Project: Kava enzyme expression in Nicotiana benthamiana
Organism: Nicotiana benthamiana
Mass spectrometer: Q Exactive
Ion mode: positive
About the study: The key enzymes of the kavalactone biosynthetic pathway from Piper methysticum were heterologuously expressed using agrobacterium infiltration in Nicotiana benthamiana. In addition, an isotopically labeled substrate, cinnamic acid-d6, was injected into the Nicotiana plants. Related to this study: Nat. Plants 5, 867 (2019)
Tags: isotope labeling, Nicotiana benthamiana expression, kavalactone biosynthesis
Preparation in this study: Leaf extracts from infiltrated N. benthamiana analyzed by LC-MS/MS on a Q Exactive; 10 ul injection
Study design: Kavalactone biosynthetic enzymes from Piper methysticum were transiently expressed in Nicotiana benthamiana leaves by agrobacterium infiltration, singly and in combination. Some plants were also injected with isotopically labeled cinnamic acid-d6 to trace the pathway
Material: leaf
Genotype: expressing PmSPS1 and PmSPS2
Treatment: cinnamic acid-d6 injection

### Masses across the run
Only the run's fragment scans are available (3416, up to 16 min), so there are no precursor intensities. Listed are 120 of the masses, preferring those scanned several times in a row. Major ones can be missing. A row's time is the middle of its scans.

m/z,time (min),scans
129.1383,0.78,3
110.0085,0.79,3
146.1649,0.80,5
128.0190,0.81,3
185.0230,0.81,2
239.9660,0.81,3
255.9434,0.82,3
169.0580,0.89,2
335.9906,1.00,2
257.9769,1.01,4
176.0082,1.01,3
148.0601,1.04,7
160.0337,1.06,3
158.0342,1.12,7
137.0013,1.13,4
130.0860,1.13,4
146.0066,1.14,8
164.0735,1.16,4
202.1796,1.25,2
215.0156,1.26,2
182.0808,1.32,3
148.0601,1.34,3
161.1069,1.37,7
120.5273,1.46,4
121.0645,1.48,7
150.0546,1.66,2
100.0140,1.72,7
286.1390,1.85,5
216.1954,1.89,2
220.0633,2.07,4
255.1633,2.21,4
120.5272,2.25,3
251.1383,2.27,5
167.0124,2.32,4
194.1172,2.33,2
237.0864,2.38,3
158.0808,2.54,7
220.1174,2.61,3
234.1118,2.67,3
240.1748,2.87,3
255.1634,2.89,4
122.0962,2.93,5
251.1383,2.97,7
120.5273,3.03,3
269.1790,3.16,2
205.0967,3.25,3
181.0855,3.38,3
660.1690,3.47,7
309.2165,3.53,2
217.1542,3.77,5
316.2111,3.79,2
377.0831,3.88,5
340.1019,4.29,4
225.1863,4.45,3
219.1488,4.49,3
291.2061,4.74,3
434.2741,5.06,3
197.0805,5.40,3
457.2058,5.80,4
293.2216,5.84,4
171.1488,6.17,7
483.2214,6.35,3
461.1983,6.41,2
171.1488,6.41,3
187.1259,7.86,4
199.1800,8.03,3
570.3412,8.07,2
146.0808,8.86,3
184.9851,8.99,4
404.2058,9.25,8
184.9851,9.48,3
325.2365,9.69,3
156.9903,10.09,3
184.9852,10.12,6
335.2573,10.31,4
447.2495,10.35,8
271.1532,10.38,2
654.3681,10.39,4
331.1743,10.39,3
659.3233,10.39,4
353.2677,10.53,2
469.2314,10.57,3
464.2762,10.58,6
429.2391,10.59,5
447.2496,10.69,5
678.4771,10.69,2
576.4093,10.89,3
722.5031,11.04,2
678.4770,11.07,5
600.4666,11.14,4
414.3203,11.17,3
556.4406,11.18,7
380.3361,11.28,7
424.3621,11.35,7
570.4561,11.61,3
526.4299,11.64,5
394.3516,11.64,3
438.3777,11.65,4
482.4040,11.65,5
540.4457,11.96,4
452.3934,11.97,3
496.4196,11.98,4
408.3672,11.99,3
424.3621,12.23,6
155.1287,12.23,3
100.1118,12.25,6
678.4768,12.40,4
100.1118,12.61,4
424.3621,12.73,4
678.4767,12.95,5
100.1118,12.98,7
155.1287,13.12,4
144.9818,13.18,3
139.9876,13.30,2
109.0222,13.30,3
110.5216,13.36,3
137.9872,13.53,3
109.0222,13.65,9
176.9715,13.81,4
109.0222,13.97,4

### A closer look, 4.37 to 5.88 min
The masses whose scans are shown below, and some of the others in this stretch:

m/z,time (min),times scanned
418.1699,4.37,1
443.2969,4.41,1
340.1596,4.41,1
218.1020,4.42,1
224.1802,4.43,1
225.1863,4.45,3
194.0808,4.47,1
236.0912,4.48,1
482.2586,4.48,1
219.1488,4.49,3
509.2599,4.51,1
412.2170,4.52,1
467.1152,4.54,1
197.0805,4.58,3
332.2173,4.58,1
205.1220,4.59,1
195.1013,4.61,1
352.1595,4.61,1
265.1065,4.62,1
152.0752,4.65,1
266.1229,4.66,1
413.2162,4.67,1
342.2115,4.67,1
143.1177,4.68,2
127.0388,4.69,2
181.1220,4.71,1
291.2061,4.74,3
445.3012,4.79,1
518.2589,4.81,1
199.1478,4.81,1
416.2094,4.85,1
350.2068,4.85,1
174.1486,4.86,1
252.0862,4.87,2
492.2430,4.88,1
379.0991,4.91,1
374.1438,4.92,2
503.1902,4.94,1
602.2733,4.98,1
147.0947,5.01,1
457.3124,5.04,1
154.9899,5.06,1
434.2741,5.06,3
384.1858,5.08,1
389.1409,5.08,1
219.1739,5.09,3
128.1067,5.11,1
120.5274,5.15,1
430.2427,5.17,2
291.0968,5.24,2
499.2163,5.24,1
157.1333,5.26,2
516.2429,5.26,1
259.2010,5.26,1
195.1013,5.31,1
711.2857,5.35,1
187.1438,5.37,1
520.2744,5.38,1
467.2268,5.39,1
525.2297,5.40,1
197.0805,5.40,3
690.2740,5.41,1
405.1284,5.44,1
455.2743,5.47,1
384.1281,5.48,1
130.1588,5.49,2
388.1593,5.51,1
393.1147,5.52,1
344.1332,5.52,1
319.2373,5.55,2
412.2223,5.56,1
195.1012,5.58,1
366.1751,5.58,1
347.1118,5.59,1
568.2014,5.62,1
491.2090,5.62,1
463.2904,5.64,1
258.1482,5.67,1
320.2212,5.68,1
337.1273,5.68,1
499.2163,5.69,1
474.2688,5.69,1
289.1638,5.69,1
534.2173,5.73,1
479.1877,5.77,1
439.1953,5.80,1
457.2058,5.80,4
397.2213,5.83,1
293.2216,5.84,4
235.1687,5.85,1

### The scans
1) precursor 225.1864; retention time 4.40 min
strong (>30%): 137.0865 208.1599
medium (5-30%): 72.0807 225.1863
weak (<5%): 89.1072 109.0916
Losses from the precursor: NH3 to 208.1599.

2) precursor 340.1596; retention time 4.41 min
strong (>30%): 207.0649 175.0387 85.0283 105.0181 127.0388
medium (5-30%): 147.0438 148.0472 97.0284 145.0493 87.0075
Tentative composition C13H26NO9+.
Peaks:
  m/z 85.0283 C4H5O2+
  m/z 87.0075 C3H3O3+
  m/z 97.0284 C5H5O2+
  m/z 105.0181 C3H5O4+
  m/z 127.0388 C6H7O3+
  m/z 145.0493 C6H9O4+ (loss of C7H17NO5)
  m/z 147.0438 C9H7O2+
  m/z 175.0387 C10H7O3+
  m/z 207.0649 C11H11O4+

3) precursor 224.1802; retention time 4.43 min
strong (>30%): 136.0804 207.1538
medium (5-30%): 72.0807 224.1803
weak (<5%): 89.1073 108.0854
Losses from the precursor: NH3 to 207.1538.

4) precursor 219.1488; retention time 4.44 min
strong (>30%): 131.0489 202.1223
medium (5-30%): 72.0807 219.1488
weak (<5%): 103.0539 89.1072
[M+H]+ of C13H18N2O; probably Cinnamoyl putrescin, NCCCCNC(=O)C=Cc1ccccc1 or a near isomer. Likely class: Cinnamic acids and derivatives.
Peaks:
  m/z 72.0807 C4H10N+ (loss of C9H9NO)
  m/z 131.0489 C9H7O+ (loss of C4H12N2)
  m/z 202.1223 C13H16NO+ (loss of NH3)
  m/z 219.1488 C13H19N2O+ precursor
Ranked candidates for C13H18N2O [M+H]+:
  Cinnamoyl putrescin, NCCCCNC(=O)C=Cc1ccccc1 0.49
  something else 0.51

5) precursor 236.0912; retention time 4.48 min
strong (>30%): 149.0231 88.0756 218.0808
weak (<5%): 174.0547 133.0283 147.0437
Tentatively 2-(morpholine-4-carbonyl)benzoic acid, O=C(O)c1ccccc1C(=O)N1CCOCC1 (C12H13NO4, [M+H]+). Likely class: Oxazinanes.
Peaks:
  m/z 88.0756 C4H10NO+ (loss of C8H4O3)
  m/z 149.0231 C8H5O3+ (loss of C4H9NO)
  m/z 174.0547 C10H8NO2+ (loss of C2H6O2)
  m/z 218.0808 C12H12NO3+ (loss of H2O)
Ranked candidates for C12H13NO4 [M+H]+:
  2-(morpholine-4-carbonyl)benzoic acid, O=C(O)c1ccccc1C(=O)N1CCOCC1 0.68
  something else 0.32

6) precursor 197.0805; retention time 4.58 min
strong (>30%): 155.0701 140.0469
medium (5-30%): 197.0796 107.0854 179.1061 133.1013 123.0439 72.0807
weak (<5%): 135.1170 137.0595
Tentatively 3',5'-Dimethoxy-4'-hydroxyacetophenone, COc1cc(C(C)=O)cc(OC)c1O or a related isomer (C10H12O4, [M+H]+). Likely class: Organooxygen compounds.
Peaks:
  m/z 107.0854 C8H11+ (loss of C2H2O4)
  m/z 123.0439 C7H7O2+ (loss of C3H6O2)
  m/z 140.0469 C7H8O3+•
  m/z 155.0701 C8H11O3+ (loss of C2H2O)
  m/z 197.0796 C10H13O4+ precursor
Ranked candidates for C10H12O4 [M+H]+:
  3',5'-Dimethoxy-4'-hydroxyacetophenone, COc1cc(C(C)=O)cc(OC)c1O 0.27
  1-(3-hydroxy-4,5-dimethoxyphenyl)ethanone, COc1cc(C(C)=O)cc(O)c1OC 0.03
  something else 0.70

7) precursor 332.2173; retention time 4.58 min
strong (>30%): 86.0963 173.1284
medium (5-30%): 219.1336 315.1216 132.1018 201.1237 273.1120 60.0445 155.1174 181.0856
Likely formula C15H29N3O5 ([M+H]+, ion C15H30N3O5+).
Peaks:
  m/z 60.0445 C2H6NO+
  m/z 86.0963 C5H12N+
  m/z 132.1018 C6H14NO2+
  m/z 155.1174 C8H15N2O+ (loss of C7H15NO4)
  m/z 173.1284 C8H17N2O2+ (loss of C7H13NO3)
  m/z 181.0856 C10H13O3+
  m/z 201.1237 C9H17N2O3+ (loss of C6H13NO2)
  m/z 219.1336 C9H19N2O4+ (loss of C6H11NO)
Ranked candidates for C15H29N3O5 [M+H]+:
  Ile-Ser-Ile, CCC(C)C(N)C(=O)NC(CO)C(=O)NC(C(=O)O)C(C)CC 0.11
  Leu-Ser-Leu, CC(C)CC(N)C(=O)NC(CO)C(=O)NC(CC(C)C)C(=O)O 0.06
  Ile-Ser-Leu, CCC(C)C(N)C(=O)NC(CO)C(=O)NC(CC(C)C)C(=O)O 0.04
  Leu-Ser-Ile, CCC(C)C(NC(=O)C(CO)NC(=O)C(N)CC(C)C)C(=O)O 0.04
  something else 0.75

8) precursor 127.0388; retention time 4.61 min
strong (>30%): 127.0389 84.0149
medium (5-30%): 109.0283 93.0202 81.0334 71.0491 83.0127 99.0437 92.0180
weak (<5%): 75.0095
Composition C6H7O3+; not identified further.

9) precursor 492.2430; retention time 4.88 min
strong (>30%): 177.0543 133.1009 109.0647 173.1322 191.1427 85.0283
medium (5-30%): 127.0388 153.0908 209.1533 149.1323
Likely formula C22H34O11 ([M+NH4]+, ion C22H38NO11+).
Peaks:
  m/z 85.0283 C4H5O2+
  m/z 109.0647 C7H9O+
  m/z 127.0388 C6H7O3+
  m/z 133.1009 C10H13+
  m/z 149.1323 C11H17+
  m/z 153.0908 C9H13O2+
  m/z 173.1322 C13H17+
  m/z 177.0543 C10H9O3+
  m/z 191.1427 C13H19O+
  m/z 209.1533 C13H21O2+

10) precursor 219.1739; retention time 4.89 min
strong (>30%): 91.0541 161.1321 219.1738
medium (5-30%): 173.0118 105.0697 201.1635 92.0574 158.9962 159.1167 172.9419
Composition C15H23O+; not identified further.
Peaks:
  m/z 91.0541 C7H7+ (loss of C8H16O)
  m/z 105.0697 C8H9+ (loss of C7H14O)
  m/z 159.1167 C12H15+ (loss of C3H8O)
  m/z 161.1321 C12H17+ (loss of C3H6O)
  m/z 201.1635 C15H21+ (loss of H2O)
  m/z 219.1738 C15H23O+ precursor

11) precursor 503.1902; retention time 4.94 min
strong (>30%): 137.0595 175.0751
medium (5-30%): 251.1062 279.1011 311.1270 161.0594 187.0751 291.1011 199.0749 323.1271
Composition C26H31O10+; not identified further.
Peaks:
  m/z 137.0595 C8H9O2+
  m/z 161.0594 C10H9O2+
  m/z 175.0751 C11H11O2+
  m/z 187.0751 C12H11O2+
  m/z 199.0749 C13H11O2+
  m/z 251.1062 C17H15O2+
  m/z 279.1011 C18H15O3+
  m/z 291.1011 C19H15O3+
  m/z 311.1270 C19H19O4+ (loss of C7H12O6)
  m/z 323.1271 C20H19O4+ (loss of C6H12O6)

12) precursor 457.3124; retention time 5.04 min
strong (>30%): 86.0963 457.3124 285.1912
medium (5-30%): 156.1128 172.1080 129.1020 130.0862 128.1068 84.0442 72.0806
Likely formula C21H40N6O5 ([M+H]+, ion C21H41N6O5+).
Peaks:
  m/z 72.0806 C4H10N+
  m/z 84.0442 C4H6NO+
  m/z 86.0963 C5H12N+
  m/z 128.1068 C7H14NO+
  m/z 129.1020 C6H13N2O+
  m/z 130.0862 C6H12NO2+
  m/z 156.1128 C7H14N3O+
  m/z 172.1080 C7H14N3O2+
  m/z 285.1912 C13H25N4O3+ (loss of C8H16N2O2)
  m/z 457.3124 C21H41N6O5+ precursor

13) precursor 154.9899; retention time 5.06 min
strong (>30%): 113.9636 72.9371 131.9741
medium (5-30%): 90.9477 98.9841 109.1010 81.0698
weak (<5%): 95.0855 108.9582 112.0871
Likely inorganic or metal-containing ion.

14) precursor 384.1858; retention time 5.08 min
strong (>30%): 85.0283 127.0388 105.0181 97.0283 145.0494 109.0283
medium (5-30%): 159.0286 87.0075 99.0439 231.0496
Likely formula C15H26O10 ([M+NH4]+, ion C15H30NO10+). Likely class: Organooxygen compounds.
Peaks:
  m/z 85.0283 C4H5O2+
  m/z 87.0075 C3H3O3+
  m/z 97.0283 C5H5O2+
  m/z 99.0439 C5H7O2+
  m/z 105.0181 C3H5O4+
  m/z 109.0283 C6H5O2+
  m/z 127.0388 C6H7O3+
  m/z 145.0494 C6H9O4+
  m/z 159.0286 C6H7O5+
Ranked candidates for C15H26O10 [M+NH4]+:
  CCCCOCCOC1OC(COC(=O)CC(=O)O)C(O)C(O)C1O (in silico) 0.19
  something else 0.81

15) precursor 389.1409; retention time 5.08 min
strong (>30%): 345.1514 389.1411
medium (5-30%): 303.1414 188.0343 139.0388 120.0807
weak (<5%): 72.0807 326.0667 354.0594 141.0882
Elutes with scan 14, and together they fit one molecule, C15H26O10, as [M+NH4]+ there and [M+Na]+ here. That would make the ion C15H26NaO10+.
Peaks:
  m/z 139.0388 C7H7O3+
  m/z 303.1414 C12H24NaO7+ (loss of C3H2O3)
  m/z 345.1514 C14H26NaO8+ (loss of CO2)
  m/z 389.1411 C15H26NaO10+ precursor

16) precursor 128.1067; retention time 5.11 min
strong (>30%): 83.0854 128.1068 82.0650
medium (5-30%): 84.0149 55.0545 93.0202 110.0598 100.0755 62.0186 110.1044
Composition C7H14NO+; not identified further.
Peaks:
  m/z 55.0545 C4H7+ (loss of C3H7NO)
  m/z 82.0650 C5H8N+ (loss of C2H6O)
  m/z 83.0854 C6H11+ (loss of CH3NO)
  m/z 100.0755 C5H10NO+ (loss of C2H4)
  m/z 128.1068 C7H14NO+ precursor
Ranked candidates for C7H13NO [M+H]+:
  N-Cyclohexylformamide, O=CNC1CCCCC1 0.38
  Cyclohexanecarboxamide, NC(=O)C1CCCCC1 0.06
  something else 0.56

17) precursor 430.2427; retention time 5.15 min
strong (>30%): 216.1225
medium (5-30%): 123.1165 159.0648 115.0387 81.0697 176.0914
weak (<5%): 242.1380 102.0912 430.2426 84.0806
Composition C21H36NO8+; not identified further. Likely class: Carboxylic acids and derivatives.
Peaks:
  m/z 81.0697 C6H9+
  m/z 102.0912 C5H12NO+
  m/z 115.0387 C5H7O3+
  m/z 123.1165 C9H15+
  m/z 159.0648 C7H11O4+
  m/z 176.0914 C7H14NO4+
  m/z 216.1225 C10H18NO4+
  m/z 242.1380 C12H20NO4+ (loss of C9H16O4)
  m/z 430.2426 C21H36NO8+ precursor

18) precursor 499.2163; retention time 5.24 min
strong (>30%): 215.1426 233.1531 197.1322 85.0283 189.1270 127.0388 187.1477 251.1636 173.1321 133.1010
Composition C24H35O11+; not identified further.
Peaks:
  m/z 85.0283 C4H5O2+
  m/z 127.0388 C6H7O3+
  m/z 133.1010 C10H13+
  m/z 173.1321 C13H17+
  m/z 187.1477 C14H19+
  m/z 189.1270 C13H17O+
  m/z 197.1322 C15H17+
  m/z 215.1426 C15H19O+
  m/z 233.1531 C15H21O2+
  m/z 251.1636 C15H23O3+

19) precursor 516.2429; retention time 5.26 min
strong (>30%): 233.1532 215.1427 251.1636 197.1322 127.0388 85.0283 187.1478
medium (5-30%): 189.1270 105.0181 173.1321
Likely formula C24H34O11 ([M+NH4]+, ion C24H38NO11+).
Peaks:
  m/z 85.0283 C4H5O2+
  m/z 105.0181 C3H5O4+
  m/z 127.0388 C6H7O3+
  m/z 173.1321 C13H17+
  m/z 187.1478 C14H19+
  m/z 189.1270 C13H17O+
  m/z 197.1322 C15H17+
  m/z 215.1427 C15H19O+
  m/z 233.1532 C15H21O2+
  m/z 251.1636 C15H23O3+

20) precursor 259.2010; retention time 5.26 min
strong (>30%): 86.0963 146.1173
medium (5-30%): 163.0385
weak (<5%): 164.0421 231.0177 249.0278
Likely formula C13H26N2O3 ([M+H]+, ion C13H27N2O3+). Likely class: Carboxylic acids and derivatives.
Peaks:
  m/z 86.0963 C5H12N+ (loss of C8H15NO3)
  m/z 146.1173 C7H16NO2+ (loss of C6H11NO)
Ranked candidates for C13H26N2O3 [M+H]+:
  Leu-leu-ome, COC(=O)C(CC(C)C)NC(=O)C(N)CC(C)C 0.18
  something else 0.82

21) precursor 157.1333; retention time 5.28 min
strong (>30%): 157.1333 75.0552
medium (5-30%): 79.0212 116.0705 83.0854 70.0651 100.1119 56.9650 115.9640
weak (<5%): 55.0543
Likely formula C8H16N2O ([M+H]+, ion C8H17N2O+).
Peaks:
  m/z 55.0543 C4H7+ (loss of C4H10N2O)
  m/z 70.0651 C4H8N+ (loss of C4H9NO)
  m/z 75.0552 C2H7N2O+ (loss of C6H10)
  m/z 83.0854 C6H11+ (loss of C2H6N2O)
  m/z 100.1119 C6H14N+ (loss of C2H3NO)
  m/z 157.1333 C8H17N2O+ precursor
Ranked candidates for C8H16N2O [M+H]+:
  1-cyclohexyl-3-methylurea, CNC(=O)NC1CCCCC1 0.45
  something else 0.55

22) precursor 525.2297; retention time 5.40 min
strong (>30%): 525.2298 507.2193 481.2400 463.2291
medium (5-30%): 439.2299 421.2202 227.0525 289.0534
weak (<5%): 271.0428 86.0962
Likely formula C24H38O11 ([M+Na]+, ion C24H38NaO11+).
Peaks:
  m/z 227.0525 C8H12NaO6+
  m/z 271.0428 C9H12NaO8+
  m/z 289.0534 C9H14NaO9+
  m/z 439.2299 C21H36NaO8+ (loss of C3H2O3)
  m/z 463.2291 C23H36NaO8+ (loss of CH2O3)
  m/z 481.2400 C23H38NaO9+ (loss of CO2)
  m/z 507.2193 C24H36NaO10+ (loss of H2O)
  m/z 525.2298 C24H38NaO11+ precursor

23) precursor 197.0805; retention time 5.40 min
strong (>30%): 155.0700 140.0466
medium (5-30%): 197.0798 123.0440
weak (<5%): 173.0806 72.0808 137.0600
Composition C10H13O4+; not identified further. Likely class: Organooxygen compounds.
Peaks:
  m/z 123.0440 C7H7O2+ (loss of C3H6O2)
  m/z 140.0466 C7H8O3+•
  m/z 155.0700 C8H11O3+ (loss of C2H2O)
  m/z 197.0798 C10H13O4+ precursor

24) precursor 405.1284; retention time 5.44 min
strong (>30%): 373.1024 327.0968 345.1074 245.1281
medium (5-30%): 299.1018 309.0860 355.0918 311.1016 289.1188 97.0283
Likely formula C19H20N2O8 ([M+H]+, ion C19H21N2O8+).
Peaks:
  m/z 97.0283 C5H5O2+
  m/z 245.1281 C14H17N2O2+ (loss of C5H4O6)
  m/z 299.1018 C16H15N2O4+ (loss of C3H6O4)
  m/z 309.0860 C17H13N2O4+
  m/z 311.1016 C17H15N2O4+ (loss of C2H6O4)
  m/z 327.0968 C17H15N2O5+ (loss of C2H6O3)
  m/z 345.1074 C17H17N2O6+ (loss of C2H4O2)
  m/z 355.0918 C18H15N2O6+
  m/z 373.1024 C18H17N2O7+ (loss of CH4O)

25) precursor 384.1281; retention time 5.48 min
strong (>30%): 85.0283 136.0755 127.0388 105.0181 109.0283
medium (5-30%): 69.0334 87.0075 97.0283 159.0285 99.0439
Composition C17H22NO9+; not identified further.
Peaks:
  m/z 69.0334 C4H5O+
  m/z 85.0283 C4H5O2+
  m/z 87.0075 C3H3O3+
  m/z 97.0283 C5H5O2+
  m/z 99.0439 C5H7O2+
  m/z 105.0181 C3H5O4+
  m/z 109.0283 C6H5O2+
  m/z 127.0388 C6H7O3+
  m/z 136.0755 C8H10NO+
  m/z 159.0285 C6H7O5+

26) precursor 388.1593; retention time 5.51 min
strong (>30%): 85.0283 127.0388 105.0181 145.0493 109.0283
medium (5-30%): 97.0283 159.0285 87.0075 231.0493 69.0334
Likely formula C17H22O9 ([M+NH4]+, ion C17H26NO9+). Likely class: Organooxygen compounds.
Peaks:
  m/z 69.0334 C4H5O+
  m/z 85.0283 C4H5O2+
  m/z 87.0075 C3H3O3+
  m/z 97.0283 C5H5O2+
  m/z 105.0181 C3H5O4+
  m/z 109.0283 C6H5O2+
  m/z 127.0388 C6H7O3+
  m/z 145.0493 C6H9O4+
  m/z 159.0285 C6H7O5+
  m/z 231.0493 C9H11O7+ (loss of C8H15NO2)
Ranked candidates for C17H22O9 [M+NH4]+:
  O=C(O)CC(=O)OCC1OC(OCCc2ccccc2)C(O)C(O)C1O (in silico) 0.15
  something else 0.85

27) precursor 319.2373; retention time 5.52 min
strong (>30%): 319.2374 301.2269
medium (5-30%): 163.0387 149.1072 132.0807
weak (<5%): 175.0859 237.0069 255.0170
Likely formula C19H30N2O2 ([M+H]+, ion C19H31N2O2+). Likely class: Pyridines and derivatives.
Peaks:
  m/z 132.0807 C9H10N+ (loss of C10H21NO2)
  m/z 149.1072 C9H13N2+ (loss of C10H18O2)
  m/z 175.0859 C10H11N2O+ (loss of C9H20O)
  m/z 301.2269 C19H29N2O+ (loss of H2O)
  m/z 319.2374 C19H31N2O2+ precursor

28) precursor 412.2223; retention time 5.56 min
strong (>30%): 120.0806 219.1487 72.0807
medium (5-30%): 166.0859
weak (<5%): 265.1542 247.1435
Likely formula C23H29N3O4 ([M+H]+, ion C23H30N3O4+).
Peaks:
  m/z 72.0807 C4H10N+
  m/z 120.0806 C8H10N+
  m/z 166.0859 C9H12NO2+
  m/z 219.1487 C13H19N2O+ (loss of C10H11NO3)

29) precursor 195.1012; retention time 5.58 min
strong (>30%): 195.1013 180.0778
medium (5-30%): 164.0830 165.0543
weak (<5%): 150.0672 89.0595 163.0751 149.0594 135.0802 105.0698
Composition C11H15O3+; not identified further.
Peaks:
  m/z 105.0698 C8H9+ (loss of C3H6O3)
  m/z 135.0802 C9H11O+ (loss of C2H4O2)
  m/z 149.0594 C9H9O2+ (loss of C2H6O)
  m/z 150.0672 C9H10O2+•
  m/z 163.0751 C10H11O2+ (loss of CH4O)
  m/z 164.0830 C10H12O2+•
  m/z 165.0543 C9H9O3+ (loss of C2H6)
  m/z 180.0778 C10H12O3+•
  m/z 195.1013 C11H15O3+ precursor

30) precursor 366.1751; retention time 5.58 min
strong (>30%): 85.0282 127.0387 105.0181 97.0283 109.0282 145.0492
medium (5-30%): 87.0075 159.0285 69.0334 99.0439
Likely formula C15H24O9 ([M+NH4]+, ion C15H28NO9+).
Peaks:
  m/z 69.0334 C4H5O+
  m/z 85.0282 C4H5O2+
  m/z 87.0075 C3H3O3+
  m/z 97.0283 C5H5O2+
  m/z 99.0439 C5H7O2+
  m/z 105.0181 C3H5O4+
  m/z 109.0282 C6H5O2+
  m/z 127.0387 C6H7O3+
  m/z 145.0492 C6H9O4+
  m/z 159.0285 C6H7O5+
Ranked candidates for C15H24O9 [M+NH4]+:
  CCC=CCCOC1OC(COC(=O)CC(=O)O)C(O)C(O)C1O 0.43
  something else 0.57

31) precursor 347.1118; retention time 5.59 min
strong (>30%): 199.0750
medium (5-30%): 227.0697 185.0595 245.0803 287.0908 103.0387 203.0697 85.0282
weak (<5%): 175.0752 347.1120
Composition C18H19O7+; not identified further.
Peaks:
  m/z 85.0282 C4H5O2+
  m/z 103.0387 C4H7O3+
  m/z 185.0595 C12H9O2+ (loss of C6H10O5)
  m/z 199.0750 C13H11O2+ (loss of C5H8O5)
  m/z 203.0697 C12H11O3+ (loss of C6H8O4)
  m/z 227.0697 C14H11O3+ (loss of C4H8O4)
  m/z 245.0803 C14H13O4+ (loss of C4H6O3)
  m/z 287.0908 C16H15O5+ (loss of C2H4O2)
  m/z 347.1120 C18H19O7+ precursor

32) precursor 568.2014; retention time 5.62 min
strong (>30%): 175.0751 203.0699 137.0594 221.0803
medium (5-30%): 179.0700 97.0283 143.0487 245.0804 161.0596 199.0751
Likely formula C26H30O13 ([M+NH4]+, ion C26H34NO13+).
Peaks:
  m/z 97.0283 C5H5O2+
  m/z 137.0594 C8H9O2+
  m/z 143.0487 C10H7O+
  m/z 161.0596 C10H9O2+
  m/z 175.0751 C11H11O2+
  m/z 179.0700 C10H11O3+
  m/z 199.0751 C13H11O2+
  m/z 203.0699 C12H11O3+
  m/z 221.0803 C12H13O4+
  m/z 245.0804 C14H13O4+

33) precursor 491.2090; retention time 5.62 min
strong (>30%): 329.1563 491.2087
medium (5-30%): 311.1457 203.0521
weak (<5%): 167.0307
Likely formula C20H36O12 ([M+Na]+, ion C20H36NaO12+).
Peaks:
  m/z 203.0521 C6H12NaO6+
  m/z 311.1457 C14H24NaO6+ (loss of C6H12O6)
  m/z 329.1563 C14H26NaO7+ (loss of C6H10O5)
  m/z 491.2087 C20H36NaO12+ precursor

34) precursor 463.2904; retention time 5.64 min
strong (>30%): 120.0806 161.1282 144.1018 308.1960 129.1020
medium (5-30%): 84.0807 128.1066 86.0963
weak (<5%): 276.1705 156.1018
Likely formula C24H38N4O5 ([M+H]+, ion C24H39N4O5+). Likely class: Polypeptides.
Peaks:
  m/z 84.0807 C5H10N+
  m/z 86.0963 C5H12N+
  m/z 120.0806 C8H10N+
  m/z 128.1066 C7H14NO+
  m/z 129.1020 C6H13N2O+
  m/z 144.1018 C7H14NO2+
  m/z 156.1018 C8H14NO2+
  m/z 161.1282 C7H17N2O2+
  m/z 276.1705 C15H22N3O2+ (loss of C9H17NO3)
  m/z 308.1960 C16H26N3O3+ (loss of C8H13NO2)
Ranked candidates for C24H38N4O5 [M+H]+:
  COC(=O)C(CCCCN)NC(=O)C(Cc1ccccc1)NC(=O)C(CC(C)C)NC(C)=O (in silico) 0.14
  CCC(C)C(NC(C)=O)C(=O)NC(Cc1ccccc1)C(=O)NC(CCCCN)C(=O)OC (in silico) 0.05
  something else 0.81

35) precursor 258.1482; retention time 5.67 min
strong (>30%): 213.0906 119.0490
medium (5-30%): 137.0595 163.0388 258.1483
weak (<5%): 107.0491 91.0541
Composition C16H20NO2+; not identified further. Likely class: Benzene and substituted derivatives.
Peaks:
  m/z 119.0490 C8H7O+ (loss of C8H13NO)
  m/z 137.0595 C8H9O2+ (loss of C8H11N)
  m/z 213.0906 C14H13O2+ (loss of C2H7N)
  m/z 258.1483 C16H20NO2+ precursor

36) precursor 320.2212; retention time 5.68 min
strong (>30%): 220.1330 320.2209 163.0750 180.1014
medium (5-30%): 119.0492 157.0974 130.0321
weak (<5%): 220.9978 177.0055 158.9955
Likely formula C19H29NO3 ([M+H]+, ion C19H30NO3+). Likely class: Benzene and substituted derivatives.
Peaks:
  m/z 119.0492 C8H7O+
  m/z 163.0750 C10H11O2+ (loss of C9H19NO)
  m/z 180.1014 C10H14NO2+ (loss of C9H16O)
  m/z 220.1330 C13H18NO2+ (loss of C6H12O)
  m/z 320.2209 C19H30NO3+ precursor
Ranked candidates for C19H29NO3 [M+H]+:
  Cc1ccc(C(=O)OCCN2C(C)(C)CC(O)CC2(C)C)cc1 (in silico) 0.15
  something else 0.85

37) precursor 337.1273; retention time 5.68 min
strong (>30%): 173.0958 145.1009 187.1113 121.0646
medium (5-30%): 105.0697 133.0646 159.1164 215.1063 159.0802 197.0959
Likely formula C17H20O7 ([M+H]+, ion C17H21O7+).
Peaks:
  m/z 105.0697 C8H9+
  m/z 121.0646 C8H9O+
  m/z 133.0646 C9H9O+
  m/z 145.1009 C11H13+ (loss of C6H8O7)
  m/z 159.0802 C11H11O+ (loss of C6H10O6)
  m/z 159.1164 C12H15+ (loss of C5H6O7)
  m/z 173.0958 C12H13O+ (loss of C5H8O6)
  m/z 187.1113 C13H15O+ (loss of C4H6O6)
  m/z 197.0959 C14H13O+ (loss of C3H8O6)
  m/z 215.1063 C14H15O2+ (loss of C3H6O5)

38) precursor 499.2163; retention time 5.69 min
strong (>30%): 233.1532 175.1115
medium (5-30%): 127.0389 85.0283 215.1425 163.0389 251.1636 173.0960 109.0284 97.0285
Composition C24H35O11+; not identified further.
Peaks:
  m/z 85.0283 C4H5O2+
  m/z 97.0285 C5H5O2+
  m/z 109.0284 C6H5O2+
  m/z 127.0389 C6H7O3+
  m/z 163.0389 C9H7O3+
  m/z 173.0960 C12H13O+
  m/z 175.1115 C12H15O+
  m/z 215.1425 C15H19O+
  m/z 233.1532 C15H21O2+
  m/z 251.1636 C15H23O3+

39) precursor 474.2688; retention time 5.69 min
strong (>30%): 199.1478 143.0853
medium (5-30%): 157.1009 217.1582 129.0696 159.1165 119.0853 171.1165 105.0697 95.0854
Likely formula C23H36O9 ([M+NH4]+, ion C23H40NO9+). Likely class: Prenol lipids.
Peaks:
  m/z 95.0854 C7H11+
  m/z 105.0697 C8H9+
  m/z 119.0853 C9H11+
  m/z 129.0696 C10H9+
  m/z 143.0853 C11H11+
  m/z 157.1009 C12H13+
  m/z 159.1165 C12H15+
  m/z 171.1165 C13H15+
  m/z 199.1478 C15H19+
  m/z 217.1582 C15H21O+

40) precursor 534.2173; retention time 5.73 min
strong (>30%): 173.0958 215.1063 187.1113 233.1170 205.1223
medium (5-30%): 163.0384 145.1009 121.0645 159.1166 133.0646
Composition C23H36NO13+; not identified further.
Peaks:
  m/z 121.0645 C8H9O+
  m/z 133.0646 C9H9O+
  m/z 145.1009 C11H13+
  m/z 159.1166 C12H15+
  m/z 163.0384 C9H7O3+
  m/z 173.0958 C12H13O+
  m/z 187.1113 C13H15O+
  m/z 205.1223 C13H17O2+
  m/z 215.1063 C14H15O2+
  m/z 233.1170 C14H17O3+

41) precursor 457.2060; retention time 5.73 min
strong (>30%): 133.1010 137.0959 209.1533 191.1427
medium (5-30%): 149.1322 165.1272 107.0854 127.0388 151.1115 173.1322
Composition C22H33O10+; not identified further. Likely class: Fatty Acyls.
Peaks:
  m/z 107.0854 C8H11+
  m/z 127.0388 C6H7O3+
  m/z 133.1010 C10H13+
  m/z 137.0959 C9H13O+
  m/z 149.1322 C11H17+
  m/z 151.1115 C10H15O+
  m/z 165.1272 C11H17O+
  m/z 173.1322 C13H17+
  m/z 191.1427 C13H19O+
  m/z 209.1533 C13H21O2+

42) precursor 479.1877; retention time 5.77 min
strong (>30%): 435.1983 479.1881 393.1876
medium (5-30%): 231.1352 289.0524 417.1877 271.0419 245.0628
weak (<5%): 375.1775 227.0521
Likely formula C22H32O10 ([M+Na]+, ion C22H32NaO10+).
Peaks:
  m/z 231.1352 C13H20NaO2+
  m/z 245.0628 C8H14NaO7+
  m/z 271.0419 C9H12NaO8+
  m/z 289.0524 C9H14NaO9+ (loss of C13H18O)
  m/z 375.1775 C19H28NaO6+ (loss of C3H4O4)
  m/z 393.1876 C19H30NaO7+ (loss of C3H2O3)
  m/z 417.1877 C21H30NaO7+ (loss of CH2O3)
  m/z 435.1983 C21H32NaO8+ (loss of CO2)
  m/z 479.1881 C22H32NaO10+ precursor
Ranked candidates for C22H32O10 [M+Na]+:
  CC1=CC(=O)CC(C)(C)C1C=CC(C)OC1OC(COC(=O)CC(=O)O)C(O)C(O)C1O (in silico) 0.16
  something else 0.84

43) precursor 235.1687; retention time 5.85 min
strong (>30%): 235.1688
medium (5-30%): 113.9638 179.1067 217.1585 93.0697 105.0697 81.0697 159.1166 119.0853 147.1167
Composition C15H23O2+; not identified further.
Peaks:
  m/z 81.0697 C6H9+ (loss of C9H14O2)
  m/z 93.0697 C7H9+ (loss of C8H14O2)
  m/z 105.0697 C8H9+ (loss of C7H14O2)
  m/z 119.0853 C9H11+ (loss of C6H12O2)
  m/z 147.1167 C11H15+ (loss of C4H8O2)
  m/z 159.1166 C12H15+ (loss of C3H8O2)
  m/z 179.1067 C11H15O2+ (loss of C4H8)
  m/z 217.1585 C15H21O+ (loss of H2O)
  m/z 235.1688 C15H23O2+ precursor

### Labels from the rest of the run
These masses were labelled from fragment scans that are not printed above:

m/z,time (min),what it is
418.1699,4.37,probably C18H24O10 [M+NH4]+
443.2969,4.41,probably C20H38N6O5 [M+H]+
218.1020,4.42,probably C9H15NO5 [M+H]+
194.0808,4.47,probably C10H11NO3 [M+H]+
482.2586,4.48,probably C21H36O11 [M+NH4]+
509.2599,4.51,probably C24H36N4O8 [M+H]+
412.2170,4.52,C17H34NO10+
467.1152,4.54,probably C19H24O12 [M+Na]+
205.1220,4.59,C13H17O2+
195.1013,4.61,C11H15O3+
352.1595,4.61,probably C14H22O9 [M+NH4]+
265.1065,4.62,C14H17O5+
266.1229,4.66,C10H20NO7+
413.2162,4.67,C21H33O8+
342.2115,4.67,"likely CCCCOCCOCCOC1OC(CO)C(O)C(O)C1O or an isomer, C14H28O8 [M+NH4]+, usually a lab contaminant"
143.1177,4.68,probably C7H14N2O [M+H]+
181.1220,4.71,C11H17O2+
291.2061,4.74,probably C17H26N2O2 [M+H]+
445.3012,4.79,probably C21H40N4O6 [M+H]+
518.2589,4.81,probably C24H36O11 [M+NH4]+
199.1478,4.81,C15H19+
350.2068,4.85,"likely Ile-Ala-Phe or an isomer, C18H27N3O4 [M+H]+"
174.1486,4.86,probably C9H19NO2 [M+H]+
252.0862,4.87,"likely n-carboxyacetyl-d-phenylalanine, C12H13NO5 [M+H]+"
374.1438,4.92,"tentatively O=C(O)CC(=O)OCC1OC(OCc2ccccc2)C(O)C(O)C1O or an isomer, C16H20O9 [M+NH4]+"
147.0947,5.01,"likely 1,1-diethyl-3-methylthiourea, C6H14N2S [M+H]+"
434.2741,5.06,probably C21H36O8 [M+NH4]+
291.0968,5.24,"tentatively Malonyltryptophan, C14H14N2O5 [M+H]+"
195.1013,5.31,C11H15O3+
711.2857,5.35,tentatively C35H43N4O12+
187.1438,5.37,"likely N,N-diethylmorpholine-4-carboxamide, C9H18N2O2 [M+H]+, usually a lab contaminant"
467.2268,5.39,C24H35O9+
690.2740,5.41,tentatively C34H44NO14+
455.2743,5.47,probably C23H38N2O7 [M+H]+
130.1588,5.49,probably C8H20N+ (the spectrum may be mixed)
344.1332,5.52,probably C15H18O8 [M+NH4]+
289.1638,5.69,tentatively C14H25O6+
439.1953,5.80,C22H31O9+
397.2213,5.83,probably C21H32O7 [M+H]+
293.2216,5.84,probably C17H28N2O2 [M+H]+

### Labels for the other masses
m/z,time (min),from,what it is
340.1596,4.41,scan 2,tentatively C13H26NO9+
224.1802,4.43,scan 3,unknown
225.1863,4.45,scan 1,unknown
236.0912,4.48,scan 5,"tentatively 2-(morpholine-4-carbonyl)benzoic acid, C12H13NO4 [M+H]+"
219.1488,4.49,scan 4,"likely Cinnamoyl putrescin or an isomer, C13H18N2O [M+H]+"
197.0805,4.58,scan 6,"tentatively 3',5'-Dimethoxy-4'-hydroxyacetophenone or an isomer, C10H12O4 [M+H]+"
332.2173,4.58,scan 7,probably C15H29N3O5 [M+H]+
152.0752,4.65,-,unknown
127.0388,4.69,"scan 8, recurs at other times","probably C6H7O3+ (perhaps background, or a peak's tail)"
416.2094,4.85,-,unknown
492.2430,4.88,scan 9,probably C22H34O11 [M+NH4]+
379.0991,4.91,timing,probably [M+Na]+ of the molecule that gives 374.1438 (tentatively O=C(O)CC(=O)OCC1OC(OCc2ccccc2)C(O)C(O)C1O or an isomer)
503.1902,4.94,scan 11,C26H31O10+
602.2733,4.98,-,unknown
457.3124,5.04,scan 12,probably C21H40N6O5 [M+H]+
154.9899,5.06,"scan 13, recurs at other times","probably an inorganic or metal-containing ion (perhaps background, or a peak's tail)"
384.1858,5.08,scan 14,probably C15H26O10 [M+NH4]+
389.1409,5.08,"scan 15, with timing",probably [M+Na]+ of the molecule that gives 384.1858 (C15H26O10)
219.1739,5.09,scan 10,C15H23O+
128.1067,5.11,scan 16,C7H14NO+
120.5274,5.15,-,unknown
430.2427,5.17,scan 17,C21H36NO8+
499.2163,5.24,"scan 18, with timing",probably [M+H]+ of the molecule that gives 516.2429 (C24H34O11)
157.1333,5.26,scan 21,probably C8H16N2O [M+H]+
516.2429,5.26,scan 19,probably C24H34O11 [M+NH4]+
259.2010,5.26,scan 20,probably C13H26N2O3 [M+H]+
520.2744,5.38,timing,probably [M+NH4]+ of the molecule that gives 525.2297 (C24H38O11)
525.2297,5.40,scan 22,probably C24H38O11 [M+Na]+
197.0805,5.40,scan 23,C10H13O4+
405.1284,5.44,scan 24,probably C19H20N2O8 [M+H]+
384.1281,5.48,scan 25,C17H22NO9+
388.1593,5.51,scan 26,probably C17H22O9 [M+NH4]+
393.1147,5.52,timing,probably [M+Na]+ of the molecule that gives 388.1593 (C17H22O9)
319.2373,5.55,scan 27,probably C19H30N2O2 [M+H]+
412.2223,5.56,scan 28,probably C23H29N3O4 [M+H]+
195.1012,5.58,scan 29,C11H15O3+
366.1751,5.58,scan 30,probably C15H24O9 [M+NH4]+
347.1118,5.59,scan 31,C18H19O7+
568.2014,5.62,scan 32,probably C26H30O13 [M+NH4]+
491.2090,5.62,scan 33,probably C20H36O12 [M+Na]+
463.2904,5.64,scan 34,probably C24H38N4O5 [M+H]+
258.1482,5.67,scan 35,C16H20NO2+
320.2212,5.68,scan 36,probably C19H29NO3 [M+H]+
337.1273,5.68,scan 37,probably C17H20O7 [M+H]+
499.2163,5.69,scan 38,C24H35O11+
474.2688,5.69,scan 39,probably C23H36O9 [M+NH4]+
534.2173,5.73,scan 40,C23H36NO13+
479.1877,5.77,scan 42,probably C22H32O10 [M+Na]+
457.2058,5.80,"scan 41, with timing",probably [M+H]+ of the molecule that gives 479.1877 (C22H32O10)
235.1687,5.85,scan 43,C15H23O2+

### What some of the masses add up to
- At 4.92 min, 2 masses probably come from one molecule, tentatively O=C(O)CC(=O)OCC1OC(OCc2ccccc2)C(O)C(O)C1O or an isomer (C16H20O9): 374.1438 [M+NH4]+ and 379.0991 [M+Na]+.
- At 5.08 min, 2 masses probably come from one molecule, C15H26O10: 384.1858 [M+NH4]+ and 389.1409 [M+Na]+.
- At 5.26 min, 2 masses probably come from one molecule, C24H34O11: 516.2429 [M+NH4]+ and 499.2163 [M+H]+.
- At 5.40 min, 2 masses probably come from one molecule, C24H38O11: 525.2297 [M+Na]+ and 520.2744 [M+NH4]+.
- At 5.51 min, 2 masses probably come from one molecule, C17H22O9: 388.1593 [M+NH4]+ and 393.1147 [M+Na]+.
- At 5.77 min, 2 masses probably come from one molecule, C22H32O10: 479.1877 [M+Na]+ and 457.2058 [M+H]+.